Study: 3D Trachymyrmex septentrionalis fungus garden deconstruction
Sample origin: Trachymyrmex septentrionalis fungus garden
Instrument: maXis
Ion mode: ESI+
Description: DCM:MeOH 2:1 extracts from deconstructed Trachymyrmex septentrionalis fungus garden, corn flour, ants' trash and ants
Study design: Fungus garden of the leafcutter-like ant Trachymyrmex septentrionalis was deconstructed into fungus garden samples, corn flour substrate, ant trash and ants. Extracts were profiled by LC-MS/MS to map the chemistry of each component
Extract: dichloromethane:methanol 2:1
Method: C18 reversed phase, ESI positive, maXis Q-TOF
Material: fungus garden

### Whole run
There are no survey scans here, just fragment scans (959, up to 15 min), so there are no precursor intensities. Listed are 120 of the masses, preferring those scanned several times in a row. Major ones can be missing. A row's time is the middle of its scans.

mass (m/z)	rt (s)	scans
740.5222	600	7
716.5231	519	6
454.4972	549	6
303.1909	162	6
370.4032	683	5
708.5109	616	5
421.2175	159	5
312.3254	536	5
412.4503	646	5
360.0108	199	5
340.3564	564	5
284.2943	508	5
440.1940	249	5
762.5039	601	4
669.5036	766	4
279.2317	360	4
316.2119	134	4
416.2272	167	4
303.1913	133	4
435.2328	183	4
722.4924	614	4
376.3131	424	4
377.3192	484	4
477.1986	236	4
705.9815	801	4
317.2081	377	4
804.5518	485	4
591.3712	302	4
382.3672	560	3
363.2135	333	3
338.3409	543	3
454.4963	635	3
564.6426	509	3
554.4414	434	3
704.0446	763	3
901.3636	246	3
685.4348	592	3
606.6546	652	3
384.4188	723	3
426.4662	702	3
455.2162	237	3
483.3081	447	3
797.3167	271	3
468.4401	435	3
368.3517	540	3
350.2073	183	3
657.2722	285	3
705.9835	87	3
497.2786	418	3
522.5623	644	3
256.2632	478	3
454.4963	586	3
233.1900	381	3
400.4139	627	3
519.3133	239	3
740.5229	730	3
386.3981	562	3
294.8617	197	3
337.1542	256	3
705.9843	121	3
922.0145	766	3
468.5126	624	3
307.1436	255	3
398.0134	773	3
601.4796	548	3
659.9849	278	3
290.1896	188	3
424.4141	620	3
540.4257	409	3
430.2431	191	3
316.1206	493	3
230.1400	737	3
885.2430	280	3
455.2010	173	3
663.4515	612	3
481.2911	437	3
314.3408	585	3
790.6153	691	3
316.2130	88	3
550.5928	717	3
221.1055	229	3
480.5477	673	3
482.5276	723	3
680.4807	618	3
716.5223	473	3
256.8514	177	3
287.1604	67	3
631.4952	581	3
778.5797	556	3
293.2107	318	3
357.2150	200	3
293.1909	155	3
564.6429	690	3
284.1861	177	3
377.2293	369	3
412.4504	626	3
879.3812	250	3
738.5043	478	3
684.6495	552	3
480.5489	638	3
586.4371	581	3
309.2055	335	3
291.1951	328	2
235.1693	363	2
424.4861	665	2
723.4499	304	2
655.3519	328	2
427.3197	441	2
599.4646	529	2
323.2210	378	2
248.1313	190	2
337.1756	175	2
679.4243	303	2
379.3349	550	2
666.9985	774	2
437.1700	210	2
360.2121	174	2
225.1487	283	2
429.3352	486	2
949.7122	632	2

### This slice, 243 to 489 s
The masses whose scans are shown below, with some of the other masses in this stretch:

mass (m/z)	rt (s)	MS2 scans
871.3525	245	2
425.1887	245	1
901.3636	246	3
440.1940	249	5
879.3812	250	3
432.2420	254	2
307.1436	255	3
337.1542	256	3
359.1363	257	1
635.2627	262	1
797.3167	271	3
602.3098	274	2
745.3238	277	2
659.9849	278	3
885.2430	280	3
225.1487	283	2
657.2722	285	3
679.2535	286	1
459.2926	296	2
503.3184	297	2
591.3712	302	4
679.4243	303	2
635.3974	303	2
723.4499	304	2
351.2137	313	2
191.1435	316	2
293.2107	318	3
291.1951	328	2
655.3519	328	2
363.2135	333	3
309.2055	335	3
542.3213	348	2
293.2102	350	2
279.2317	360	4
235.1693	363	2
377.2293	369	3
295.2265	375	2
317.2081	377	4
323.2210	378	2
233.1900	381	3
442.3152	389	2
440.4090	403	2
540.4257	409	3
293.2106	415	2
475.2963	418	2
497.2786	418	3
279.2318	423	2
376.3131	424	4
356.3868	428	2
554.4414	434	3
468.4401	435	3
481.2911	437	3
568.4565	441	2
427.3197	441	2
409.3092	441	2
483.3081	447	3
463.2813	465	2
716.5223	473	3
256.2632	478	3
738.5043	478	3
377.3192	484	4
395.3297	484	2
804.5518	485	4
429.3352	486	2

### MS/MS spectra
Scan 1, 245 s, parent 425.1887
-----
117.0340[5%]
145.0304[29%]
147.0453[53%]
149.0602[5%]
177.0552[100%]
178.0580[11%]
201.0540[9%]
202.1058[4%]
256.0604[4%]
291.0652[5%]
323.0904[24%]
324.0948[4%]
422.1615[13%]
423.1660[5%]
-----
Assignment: No confident match or formula.

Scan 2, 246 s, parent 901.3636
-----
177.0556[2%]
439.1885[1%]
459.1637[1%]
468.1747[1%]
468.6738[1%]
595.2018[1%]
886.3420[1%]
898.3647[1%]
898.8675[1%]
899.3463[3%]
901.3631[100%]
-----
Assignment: Best ion formula, uncertain: C48H54N4NaO12+. This ion alone may not settle the call. (p = 0.71).
Annotated peaks: 901.3631 = C48H54N4NaO12+ (precursor); 886.3420 = C47H51N4NaO12+•; 177.0556 = C10H9O3+

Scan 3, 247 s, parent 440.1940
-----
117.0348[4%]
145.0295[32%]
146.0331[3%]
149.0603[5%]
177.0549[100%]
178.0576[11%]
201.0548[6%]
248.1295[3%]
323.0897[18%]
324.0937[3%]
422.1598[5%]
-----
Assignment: Likely metal adduct ion. (p = 0.59)

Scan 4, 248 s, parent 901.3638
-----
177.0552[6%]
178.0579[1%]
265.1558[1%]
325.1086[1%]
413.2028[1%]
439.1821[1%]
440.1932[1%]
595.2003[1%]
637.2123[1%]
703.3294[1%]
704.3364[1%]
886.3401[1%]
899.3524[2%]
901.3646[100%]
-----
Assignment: Best ion formula, uncertain: C48H54N4NaO12+. This ion alone may not settle the call. (p = 0.72).
Annotated peaks: 901.3646 = C48H54N4NaO12+ (precursor); 886.3401 = C47H51N4NaO12+•; 177.0552 = C10H9O3+

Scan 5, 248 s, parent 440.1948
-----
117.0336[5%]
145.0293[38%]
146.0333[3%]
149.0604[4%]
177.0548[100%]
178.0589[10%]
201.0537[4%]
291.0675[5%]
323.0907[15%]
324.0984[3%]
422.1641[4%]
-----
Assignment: Likely metal adduct ion. (p = 0.59)

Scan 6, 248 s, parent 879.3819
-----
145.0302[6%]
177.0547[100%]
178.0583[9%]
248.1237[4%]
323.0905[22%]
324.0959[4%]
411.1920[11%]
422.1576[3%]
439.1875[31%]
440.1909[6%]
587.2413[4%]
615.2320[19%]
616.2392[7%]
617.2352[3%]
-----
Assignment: C48H55N4O12+; most likely C48H54N4O12 as [M+H]+. No structure assigned. (p = 0.73).
Annotated peaks: 439.1875 = C24H27N2O6+; 411.1920 = C23H27N2O5+; 248.1237 = C9H18N3O5+; 177.0547 = C10H9O3+

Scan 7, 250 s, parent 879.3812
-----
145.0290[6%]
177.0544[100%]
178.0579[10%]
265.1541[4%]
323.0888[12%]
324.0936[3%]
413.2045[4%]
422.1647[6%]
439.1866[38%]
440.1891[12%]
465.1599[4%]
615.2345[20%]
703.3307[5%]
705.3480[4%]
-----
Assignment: C48H55N4O12+; most likely C48H54N4O12 as [M+H]+. No structure assigned. (p = 0.70).
Annotated peaks: 265.1541 = C14H21N2O3+; 177.0544 = C10H9O3+; 145.0290 = C9H5O2+

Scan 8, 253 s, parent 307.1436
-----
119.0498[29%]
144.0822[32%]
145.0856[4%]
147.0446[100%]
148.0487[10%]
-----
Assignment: Tentatively O=C(C=Cc1ccc(O)cc1)NCCc1c[nH]c2ccccc12 (C19H18N2O2, [M+H]+). (p = 0.57). Likely class: Indoles and derivatives.
Annotated peaks: 147.0446 = C9H7O2+ (loss of C10H12N2); 144.0822 = C10H10N+ (loss of C9H9NO2); 119.0498 = C8H7O+ (loss of C11H12N2O)
Ranked candidates for C19H18N2O2 [M+H]+: O=C(C=Cc1ccc(O)cc1)NCCc1c[nH]c2ccccc12, p=0.57; O=C(C=Cc1ccc(O)cc1)NCCc1cc2ccccc2[nH]1, p=0.03; other, p=0.40

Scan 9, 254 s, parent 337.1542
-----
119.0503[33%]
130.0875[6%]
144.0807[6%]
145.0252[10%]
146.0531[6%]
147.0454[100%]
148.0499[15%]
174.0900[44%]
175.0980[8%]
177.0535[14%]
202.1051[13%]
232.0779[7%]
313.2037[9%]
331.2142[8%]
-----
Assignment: C20H21N2O3+; most likely C20H20N2O3 as [M+H]+. No structure assigned. (p = 0.98).
Annotated peaks: 232.0779 = C16H10NO+ (loss of C4H11NO2); 147.0454 = C9H7O2+ (loss of C11H14N2O); 144.0807 = C10H10N+ (loss of C10H11NO3); 130.0875 = C6H12NO2+; 119.0503 = C8H7O+
Ranked candidates for C20H20N2O3 [M+H]+: COc1ccc2[nH]cc(CCNC(=O)C=Cc3ccc(O)cc3)c2c1, p=0.38; O=C(C=Cc1ccc(O)cc1)NCCCc1c[nH]c2ccc(O)cc12 (in silico), p=0.03; other, p=0.59

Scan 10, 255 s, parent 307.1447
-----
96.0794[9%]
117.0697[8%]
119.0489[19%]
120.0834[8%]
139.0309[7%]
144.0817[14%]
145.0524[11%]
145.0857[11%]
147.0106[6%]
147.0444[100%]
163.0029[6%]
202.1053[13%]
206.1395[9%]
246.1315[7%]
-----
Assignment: Tentatively O=C(C=Cc1ccc(O)cc1)NCCc1c[nH]c2ccccc12 (C19H18N2O2, [M+H]+). (p = 0.68).
Annotated peaks: 147.0444 = C9H7O2+ (loss of C10H12N2); 145.0524 = C9H7NO+•; 144.0817 = C10H10N+ (loss of C9H9NO2); 119.0489 = C8H7O+ (loss of C11H12N2O); 117.0697 = C9H9+ (loss of C10H10N2O2)
Ranked candidates for C19H18N2O2 [M+H]+: O=C(C=Cc1ccc(O)cc1)NCCc1c[nH]c2ccccc12, p=0.68; other, p=0.32

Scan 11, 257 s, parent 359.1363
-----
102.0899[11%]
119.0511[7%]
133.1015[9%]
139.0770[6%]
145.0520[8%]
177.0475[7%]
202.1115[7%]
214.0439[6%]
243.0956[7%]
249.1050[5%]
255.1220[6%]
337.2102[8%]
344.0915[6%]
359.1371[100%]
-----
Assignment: Elutes with scan 9, and the two masses fit one molecule, C20H20N2O3, as [M+H]+ there and [M+Na]+ here. So this ion is probably C20H20N2NaO3+.

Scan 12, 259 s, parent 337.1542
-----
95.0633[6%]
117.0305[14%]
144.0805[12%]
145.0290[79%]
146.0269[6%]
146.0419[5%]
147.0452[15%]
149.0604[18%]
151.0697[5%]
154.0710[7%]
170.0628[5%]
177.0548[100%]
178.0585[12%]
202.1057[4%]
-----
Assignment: Tentatively COc1cc(C=CC(=O)NCCc2c[nH]c3ccccc23)ccc1O (C20H20N2O3, [M+H]+). (p = 0.58).
Annotated peaks: 177.0548 = C10H9O3+ (loss of C10H12N2); 149.0604 = C9H9O2+ (loss of C11H12N2O); 147.0452 = C9H7O2+ (loss of C11H14N2O); 145.0290 = C9H5O2+ (loss of C11H16N2O); 144.0805 = C10H10N+ (loss of C10H11NO3); 117.0305 = C3H5N2O3+
Ranked candidates for C20H20N2O3 [M+H]+: COc1cc(C=CC(=O)NCCc2c[nH]c3ccccc23)ccc1O, p=0.58; COc1cc(C=CC(=O)NCCc2cc3ccccc3[nH]2)ccc1O, p=0.04; other, p=0.38

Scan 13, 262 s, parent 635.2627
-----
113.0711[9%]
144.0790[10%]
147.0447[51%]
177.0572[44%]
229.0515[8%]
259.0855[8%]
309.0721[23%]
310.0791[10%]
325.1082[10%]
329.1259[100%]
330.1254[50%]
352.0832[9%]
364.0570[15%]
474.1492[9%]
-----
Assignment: Tentatively O=C(C=Cc1ccc(O)cc1)NCCc1c[nH]c2ccccc12 (C19H18N2O2, [2M+Na]+). This ion alone may not settle the call. (p = 0.51).
Annotated peaks: 259.0855 = C15H12N2NaO+; 177.0572 = C13H7N+•; 147.0447 = C9H7O2+; 144.0790 = C8H11NNa+; 113.0711 = C5H9N2O+

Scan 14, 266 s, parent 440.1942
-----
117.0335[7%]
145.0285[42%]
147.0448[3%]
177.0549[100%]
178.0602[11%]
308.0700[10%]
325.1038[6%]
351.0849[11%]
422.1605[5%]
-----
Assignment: Not annotated.

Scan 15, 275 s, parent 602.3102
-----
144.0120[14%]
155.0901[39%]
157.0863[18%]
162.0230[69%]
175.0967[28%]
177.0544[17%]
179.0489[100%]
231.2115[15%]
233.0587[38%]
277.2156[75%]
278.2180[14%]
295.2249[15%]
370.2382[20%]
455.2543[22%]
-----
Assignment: C28H48N3O9S+; most likely C28H47N3O9S as [M+H]+. No structure assigned. (p = 0.81). Likely class: Carboxylic acids and derivatives.
Annotated peaks: 455.2543 = C26H35N2O5+; 295.2249 = C13H31N2O5+; 233.0587 = C8H13N2O4S+; 231.2115 = C17H27+; 177.0544 = C10H9O3+; 175.0967 = C8H15O4+; 162.0230 = C5H8NO3S+; 157.0863 = C8H13O3+; 155.0901 = C9H15S+; 144.0120 = C5H6NO2S+

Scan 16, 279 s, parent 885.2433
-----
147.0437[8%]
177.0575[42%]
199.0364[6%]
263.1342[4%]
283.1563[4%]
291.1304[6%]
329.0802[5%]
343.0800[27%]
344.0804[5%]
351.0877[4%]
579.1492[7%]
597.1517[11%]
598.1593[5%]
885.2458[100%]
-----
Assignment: Ion formula C40H46NaO21+; adduct and structure open. This scan alone may not settle the call. (p = 0.97).
Annotated peaks: 885.2458 = C40H46NaO21+ (precursor); 351.0877 = C20H15O6+; 343.0800 = C16H16NaO7+; 283.1563 = C15H23O5+; 199.0364 = C10H8NaO3+; 147.0437 = C9H7O2+

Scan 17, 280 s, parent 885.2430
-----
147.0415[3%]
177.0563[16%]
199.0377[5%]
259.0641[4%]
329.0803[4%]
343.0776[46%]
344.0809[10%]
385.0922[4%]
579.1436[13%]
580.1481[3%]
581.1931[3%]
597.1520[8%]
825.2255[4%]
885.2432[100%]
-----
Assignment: COc1cc(C=CC(=O)OCC2OC(COC(C)=O)(OC3OC(COC(C)=O)C(OC(C)=O)C(O)C3OC(C)=O)C(OC(=O)C=Cc3ccc(O)c(OC)c3)C2O)ccc1O or a close isomer (C40H46O21, [M+Na]+). (p = 0.93). Likely class: Carboxylic acids and derivatives.
Annotated peaks: 885.2432 = C40H46NaO21+ (precursor); 199.0377 = C10H8NaO3+; 177.0563 = C10H9O3+; 147.0415 = C7H8NaO2+
Ranked candidates for C40H46O21 [M+Na]+: COc1cc(C=CC(=O)OCC2OC(COC(C)=O)(OC3OC(COC(C)=O)C(OC(C)=O)C(O)C3OC(C)=O)C(OC(=O)C=Cc3ccc(O)c(OC)c3)C2O)ccc1O, p=0.17; COc1cc(C=CC(=O)OCC2OC(COC(C)=O)(OC3OC(COC(C)=O)C(O)C(OC(C)=O)C3OC(C)=O)C(OC(=O)C=Cc3ccc(O)c(OC)c3)C2O)ccc1O, p=0.10; COc1cc(C=CC(=O)OCC2OC(COC(C)=O)(OC3OC(COC(C)=O)C(OC(C)=O)C(OC(C)=O)C3O)C(OC(=O)C=Cc3ccc(O)c(OC)c3)C2O)ccc1O, p=0.06; COc1cc(C=CC(=O)OCC2OC(CO)(OC3OC(COC(C)=O)C(OC(C)=O)C(O)C3OC(C)=O)C(OC(=O)C=Cc3ccc(OC(C)=O)c(OC)c3)C2O)ccc1O (in silico), p=0.04; other, p=0.63

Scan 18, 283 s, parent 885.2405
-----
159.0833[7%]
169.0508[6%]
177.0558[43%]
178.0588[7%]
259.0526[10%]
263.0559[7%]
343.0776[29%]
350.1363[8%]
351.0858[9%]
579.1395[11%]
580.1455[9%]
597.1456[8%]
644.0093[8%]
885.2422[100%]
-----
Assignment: COc1cc(C=CC(=O)OCC2OC(COC(C)=O)(OC3OC(COC(C)=O)C(OC(C)=O)C(O)C3OC(C)=O)C(OC(=O)C=Cc3ccc(O)c(OC)c3)C2O)ccc1O or a close isomer (C40H46O21, [M+Na]+). This scan alone may not settle the call. (p = 0.90).
Annotated peaks: 885.2422 = C40H46NaO21+ (precursor); 263.0559 = C13H11O6+; 177.0558 = C10H9O3+; 169.0508 = C8H9O4+
Ranked candidates for C40H46O21 [M+Na]+: COc1cc(C=CC(=O)OCC2OC(COC(C)=O)(OC3OC(COC(C)=O)C(OC(C)=O)C(O)C3OC(C)=O)C(OC(=O)C=Cc3ccc(O)c(OC)c3)C2O)ccc1O, p=0.16; COc1cc(C=CC(=O)OCC2OC(COC(C)=O)(OC3OC(COC(C)=O)C(O)C(OC(C)=O)C3OC(C)=O)C(OC(=O)C=Cc3ccc(O)c(OC)c3)C2O)ccc1O, p=0.09; COc1cc(C=CC(=O)OCC2OC(COC(C)=O)(OC3OC(COC(C)=O)C(OC(C)=O)C(OC(C)=O)C3O)C(OC(=O)C=Cc3ccc(O)c(OC)c3)C2O)ccc1O, p=0.05; COc1cc(C=CC(=O)OCC2OC(CO)(OC3OC(COC(C)=O)C(OC(C)=O)C(O)C3OC(C)=O)C(OC(=O)C=Cc3ccc(OC(C)=O)c(OC)c3)C2O)ccc1O (in silico), p=0.04; other, p=0.66

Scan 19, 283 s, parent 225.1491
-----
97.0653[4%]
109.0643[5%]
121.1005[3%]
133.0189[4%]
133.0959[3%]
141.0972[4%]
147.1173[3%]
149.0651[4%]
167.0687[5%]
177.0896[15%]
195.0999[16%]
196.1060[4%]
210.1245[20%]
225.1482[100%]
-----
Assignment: Best ion formula, uncertain: C13H21O3+.

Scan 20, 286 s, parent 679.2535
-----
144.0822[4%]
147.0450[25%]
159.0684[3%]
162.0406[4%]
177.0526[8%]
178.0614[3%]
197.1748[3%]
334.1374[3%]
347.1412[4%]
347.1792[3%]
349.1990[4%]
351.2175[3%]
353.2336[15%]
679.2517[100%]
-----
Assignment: Small ions: 144.0822 C10H10N+.

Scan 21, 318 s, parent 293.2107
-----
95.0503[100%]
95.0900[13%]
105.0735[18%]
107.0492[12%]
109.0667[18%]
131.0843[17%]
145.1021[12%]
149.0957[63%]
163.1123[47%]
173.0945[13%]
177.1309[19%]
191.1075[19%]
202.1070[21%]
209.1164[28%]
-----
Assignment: Ion formula C18H29O3+; adduct and structure open. (p = 1.00).
Annotated peaks: 191.1075 = C12H15O2+ (loss of C6H14O); 163.1123 = C11H15O+ (loss of C7H14O2); 149.0957 = C10H13O+ (loss of C8H16O2); 145.1021 = C11H13+ (loss of C7H16O3); 107.0492 = C7H7O+ (loss of C11H22O2); 95.0503 = C6H7O+ (loss of C12H22O2)

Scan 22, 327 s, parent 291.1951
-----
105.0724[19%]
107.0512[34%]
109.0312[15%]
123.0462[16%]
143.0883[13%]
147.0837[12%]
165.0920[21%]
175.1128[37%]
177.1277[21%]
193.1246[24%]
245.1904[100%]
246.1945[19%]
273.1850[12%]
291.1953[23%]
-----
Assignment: Ion formula C18H27O3+; adduct and structure open. (p = 0.99).
Annotated peaks: 291.1953 = C18H27O3+ (precursor); 273.1850 = C18H25O2+ (loss of H2O); 245.1904 = C17H25O+ (loss of CH2O2); 177.1277 = C12H17O+ (loss of C6H10O2); 175.1128 = C12H15O+ (loss of C6H12O2); 165.0920 = C10H13O2+ (loss of C8H14O)

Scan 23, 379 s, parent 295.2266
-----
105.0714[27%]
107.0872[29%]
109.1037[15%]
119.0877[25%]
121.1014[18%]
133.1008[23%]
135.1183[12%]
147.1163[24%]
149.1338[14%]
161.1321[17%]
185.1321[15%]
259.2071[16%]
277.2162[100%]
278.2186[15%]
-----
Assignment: Ion formula C18H31O3+; adduct and structure open. (p = 1.00).
Annotated peaks: 277.2162 = C18H29O2+ (loss of H2O); 259.2071 = C18H27O+ (loss of 2 H2O); 161.1321 = C12H17+ (loss of C6H14O3); 149.1338 = C11H17+ (loss of C7H14O3); 147.1163 = C11H15+ (loss of C7H16O3); 135.1183 = C10H15+ (loss of C8H16O3); 133.1008 = C10H13+ (loss of C8H18O3); 121.1014 = C9H13+ (loss of C9H18O3); 105.0714 = C8H9+ (loss of C10H22O3)

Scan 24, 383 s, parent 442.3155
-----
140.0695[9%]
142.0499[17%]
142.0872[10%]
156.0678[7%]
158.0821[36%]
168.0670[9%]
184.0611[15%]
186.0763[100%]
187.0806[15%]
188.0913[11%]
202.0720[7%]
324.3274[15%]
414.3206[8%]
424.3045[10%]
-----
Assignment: Best ion formula, uncertain: C24H44NO6+. (p = 0.78).
Annotated peaks: 424.3045 = C24H42NO5+ (loss of H2O); 414.3206 = C23H44NO5+ (loss of CO); 324.3274 = C21H42NO+ (loss of C3H2O5); 202.0720 = C8H12NO5+; 188.0913 = C8H14NO4+; 186.0763 = C8H12NO4+; 184.0611 = C8H10NO4+; 168.0670 = C8H10NO3+; 158.0821 = C7H12NO3+; 142.0872 = C7H12NO2+; 142.0499 = C6H8NO3+

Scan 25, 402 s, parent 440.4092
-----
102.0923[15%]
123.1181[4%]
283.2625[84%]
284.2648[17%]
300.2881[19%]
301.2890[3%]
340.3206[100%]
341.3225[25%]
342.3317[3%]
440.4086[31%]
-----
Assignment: C27H54NO3+; most likely C27H53NO3 as [M+H]+. No structure assigned. (p = 0.94).
Annotated peaks: 440.4086 = C27H54NO3+ (precursor); 340.3206 = C21H42NO2+ (loss of C6H12O); 283.2625 = C18H35O2+ (loss of C9H19NO); 102.0923 = C5H12NO+
Ranked candidates for C27H53NO3 [M+H]+: CCCCCCCCCCCCCCCC(=O)OCCN1C(C)(C)CC(O)CC1(C)C (in silico), p=0.20; other, p=0.80

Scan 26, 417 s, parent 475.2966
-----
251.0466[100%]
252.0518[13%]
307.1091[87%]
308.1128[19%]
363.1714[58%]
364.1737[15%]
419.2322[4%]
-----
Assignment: C28H44O4P+; most likely C28H43O4P as [M+H]+. No structure assigned. (p = 0.90). Likely class: Organic phosphoric acids and derivatives.
Annotated peaks: 363.1714 = C20H28O4P+ (loss of C8H16); 307.1091 = C16H20O4P+ (loss of C12H24); 251.0466 = C12H12O4P+

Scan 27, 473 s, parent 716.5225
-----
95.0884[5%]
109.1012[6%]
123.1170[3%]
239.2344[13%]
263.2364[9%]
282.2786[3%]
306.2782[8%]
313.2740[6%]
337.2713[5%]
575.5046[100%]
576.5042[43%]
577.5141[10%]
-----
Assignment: phosphatidylethanolamine; PE 34:2; C39H74NO8P; [M+H]+.
Annotated peaks: 575.5046 = C37H67O4+ (loss of C2H8NO4P); 313.2740 = C19H37O3+; 306.2782 = C20H36NO+; 263.2364 = C18H31O+; 109.1012 = C8H13+

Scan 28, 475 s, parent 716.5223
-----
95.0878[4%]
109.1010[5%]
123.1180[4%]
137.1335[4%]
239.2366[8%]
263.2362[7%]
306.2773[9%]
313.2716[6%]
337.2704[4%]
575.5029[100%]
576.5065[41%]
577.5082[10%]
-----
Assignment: PE 34:2, C39H74NO8P, [M+H]+; phosphatidylethanolamine by its class-specific fragments.
Annotated peaks: 575.5029 = C37H67O4+ (loss of C2H8NO4P); 263.2362 = C18H31O+; 239.2366 = C16H31O+; 109.1010 = C8H13+

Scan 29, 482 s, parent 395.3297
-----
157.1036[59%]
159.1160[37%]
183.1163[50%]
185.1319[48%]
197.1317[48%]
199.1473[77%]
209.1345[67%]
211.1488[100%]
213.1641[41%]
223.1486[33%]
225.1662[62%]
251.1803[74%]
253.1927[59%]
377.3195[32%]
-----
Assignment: Ion formula C28H43O+; adduct and structure open. (p = 1.00).
Annotated peaks: 377.3195 = C28H41+ (loss of H2O); 251.1803 = C19H23+ (loss of C9H20O); 223.1486 = C17H19+ (loss of C11H24O); 213.1641 = C16H21+ (loss of C12H22O); 211.1488 = C16H19+ (loss of C12H24O); 209.1345 = C16H17+ (loss of C12H26O); 185.1319 = C14H17+; 183.1163 = C14H15+
Ranked candidates: Cerevisterol, CC(C)C(C)C=CC(C)C1CCC2C3=CC(O)C4(O)CC(O)CCC4(C)C3CCC21C as [M+H-2H2O]+, p=0.21; ergosta-5,7,22,24(28)-tetraen-3beta-ol, C=C(C=CC(C)C1CCC2C3=CC=C4CC(O)CCC4(C)C3CCC21C)C(C)C as [M+H]+, p=0.14; 2beta,3beta,12alpha-trihydroxyergosta-7,22-diene, CC(C)C(C)C=CC(C)C1CCC2C3=CCC4CC(O)C(O)CC4(C)C3CC(O)C21C as [M+H-2H2O]+, p=0.06; other, p=0.59

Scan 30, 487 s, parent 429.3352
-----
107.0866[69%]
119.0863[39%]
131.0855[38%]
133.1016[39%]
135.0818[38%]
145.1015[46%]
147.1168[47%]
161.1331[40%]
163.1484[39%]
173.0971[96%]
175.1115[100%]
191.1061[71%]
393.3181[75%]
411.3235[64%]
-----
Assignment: Ion formula C28H45O3+; adduct and structure open. (p = 1.00).
Annotated peaks: 393.3181 = C28H41O+ (loss of 2 H2O); 191.1061 = C12H15O2+; 175.1115 = C12H15O+; 173.0971 = C12H13O+; 163.1484 = C12H19+; 161.1331 = C12H17+; 147.1168 = C11H15+; 145.1015 = C11H13+; 135.0818 = C9H11O+; 133.1016 = C10H13+; 131.0855 = C10H11+; 119.0863 = C9H11+; 107.0866 = C8H11+

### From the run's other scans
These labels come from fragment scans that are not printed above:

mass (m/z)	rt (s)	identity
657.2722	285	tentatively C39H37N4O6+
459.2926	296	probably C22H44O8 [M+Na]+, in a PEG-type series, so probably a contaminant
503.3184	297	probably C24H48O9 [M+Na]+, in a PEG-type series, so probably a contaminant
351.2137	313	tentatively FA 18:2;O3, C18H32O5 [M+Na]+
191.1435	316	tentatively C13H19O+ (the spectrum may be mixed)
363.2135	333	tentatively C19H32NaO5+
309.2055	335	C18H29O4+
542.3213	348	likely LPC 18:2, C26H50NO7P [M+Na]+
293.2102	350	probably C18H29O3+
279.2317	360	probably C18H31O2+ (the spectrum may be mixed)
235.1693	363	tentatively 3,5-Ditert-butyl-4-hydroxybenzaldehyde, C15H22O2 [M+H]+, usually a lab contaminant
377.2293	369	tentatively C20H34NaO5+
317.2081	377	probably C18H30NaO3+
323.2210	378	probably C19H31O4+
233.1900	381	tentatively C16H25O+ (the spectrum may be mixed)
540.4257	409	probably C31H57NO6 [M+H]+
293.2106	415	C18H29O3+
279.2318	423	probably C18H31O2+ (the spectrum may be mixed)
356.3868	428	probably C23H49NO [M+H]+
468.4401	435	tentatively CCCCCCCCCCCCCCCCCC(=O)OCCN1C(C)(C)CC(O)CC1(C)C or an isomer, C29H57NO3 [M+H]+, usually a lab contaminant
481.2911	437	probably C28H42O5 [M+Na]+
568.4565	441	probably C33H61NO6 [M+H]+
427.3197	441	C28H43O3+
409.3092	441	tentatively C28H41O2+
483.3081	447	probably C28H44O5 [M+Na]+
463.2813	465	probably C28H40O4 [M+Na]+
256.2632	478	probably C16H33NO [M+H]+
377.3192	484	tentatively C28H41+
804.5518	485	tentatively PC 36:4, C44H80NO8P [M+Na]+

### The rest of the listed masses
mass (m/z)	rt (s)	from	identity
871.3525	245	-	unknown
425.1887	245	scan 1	unknown
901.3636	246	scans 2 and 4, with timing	probably [M+Na]+ of the molecule that gives 879.3812 (C48H54N4O12)
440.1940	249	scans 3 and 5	probably a metal adduct ion
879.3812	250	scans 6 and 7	probably C48H54N4O12 [M+H]+
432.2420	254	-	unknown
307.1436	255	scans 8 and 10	tentatively O=C(C=Cc1ccc(O)cc1)NCCc1c[nH]c2ccccc12, C19H18N2O2 [M+H]+
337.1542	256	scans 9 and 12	tentatively COc1cc(C=CC(=O)NCCc2c[nH]c3ccccc23)ccc1O, C20H20N2O3 [M+H]+
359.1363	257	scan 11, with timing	probably [M+Na]+ of the molecule that gives 337.1542 (tentatively COc1cc(C=CC(=O)NCCc2c[nH]c3ccccc23)ccc1O)
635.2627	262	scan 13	tentatively O=C(C=Cc1ccc(O)cc1)NCCc1c[nH]c2ccccc12, C19H18N2O2 [2M+Na]+
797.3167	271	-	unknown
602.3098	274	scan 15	probably C28H47N3O9S [M+H]+
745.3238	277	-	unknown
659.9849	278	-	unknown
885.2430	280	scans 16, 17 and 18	COc1cc(C=CC(=O)OCC2OC(COC(C)=O)(OC3OC(COC(C)=O)C(OC(C)=O)C(O)C3OC(C)=O)C(OC(=O)C=Cc3ccc(O)c(OC)c3)C2O)ccc1O or an isomer, C40H46O21 [M+Na]+
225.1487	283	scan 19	tentatively C13H21O3+
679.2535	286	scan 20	unknown
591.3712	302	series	likely an ethoxylated polymer, in a series with steps of C2H4O
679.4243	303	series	likely an ethoxylated polymer, in a series with steps of C2H4O
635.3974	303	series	likely an ethoxylated polymer, in a series with steps of C2H4O
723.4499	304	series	likely an ethoxylated polymer, in a series with steps of C2H4O
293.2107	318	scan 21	C18H29O3+
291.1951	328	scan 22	C18H27O3+
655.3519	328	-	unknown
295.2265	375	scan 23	C18H31O3+
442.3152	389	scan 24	tentatively C24H44NO6+
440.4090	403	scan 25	probably C27H53NO3 [M+H]+
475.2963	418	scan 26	probably C28H43O4P [M+H]+
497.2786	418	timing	probably [M+Na]+ of the molecule that gives 475.2963 (C28H43O4P)
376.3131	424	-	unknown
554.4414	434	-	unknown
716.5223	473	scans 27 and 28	PE 34:2, C39H74NO8P [M+H]+
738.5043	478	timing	probably [M+Na]+ of the molecule that gives 716.5223 (PE 34:2)
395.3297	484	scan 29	C28H43O+
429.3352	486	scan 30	C28H45O3+

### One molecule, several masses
- At 250 s, 2 masses probably come from one molecule, C48H54N4O12: 879.3812 [M+H]+ and 901.3636 [M+Na]+.
- At 256 s, 2 masses probably come from one molecule, tentatively COc1cc(C=CC(=O)NCCc2c[nH]c3ccccc23)ccc1O (C20H20N2O3): 337.1542 [M+H]+ and 359.1363 [M+Na]+.
- At 418 s, 2 masses probably come from one molecule, C28H43O4P: 475.2963 [M+H]+ and 497.2786 [M+Na]+.
- At 473 s, 2 masses probably come from one molecule, PE 34:2 (C39H74NO8P): 716.5223 [M+H]+ and 738.5043 [M+Na]+.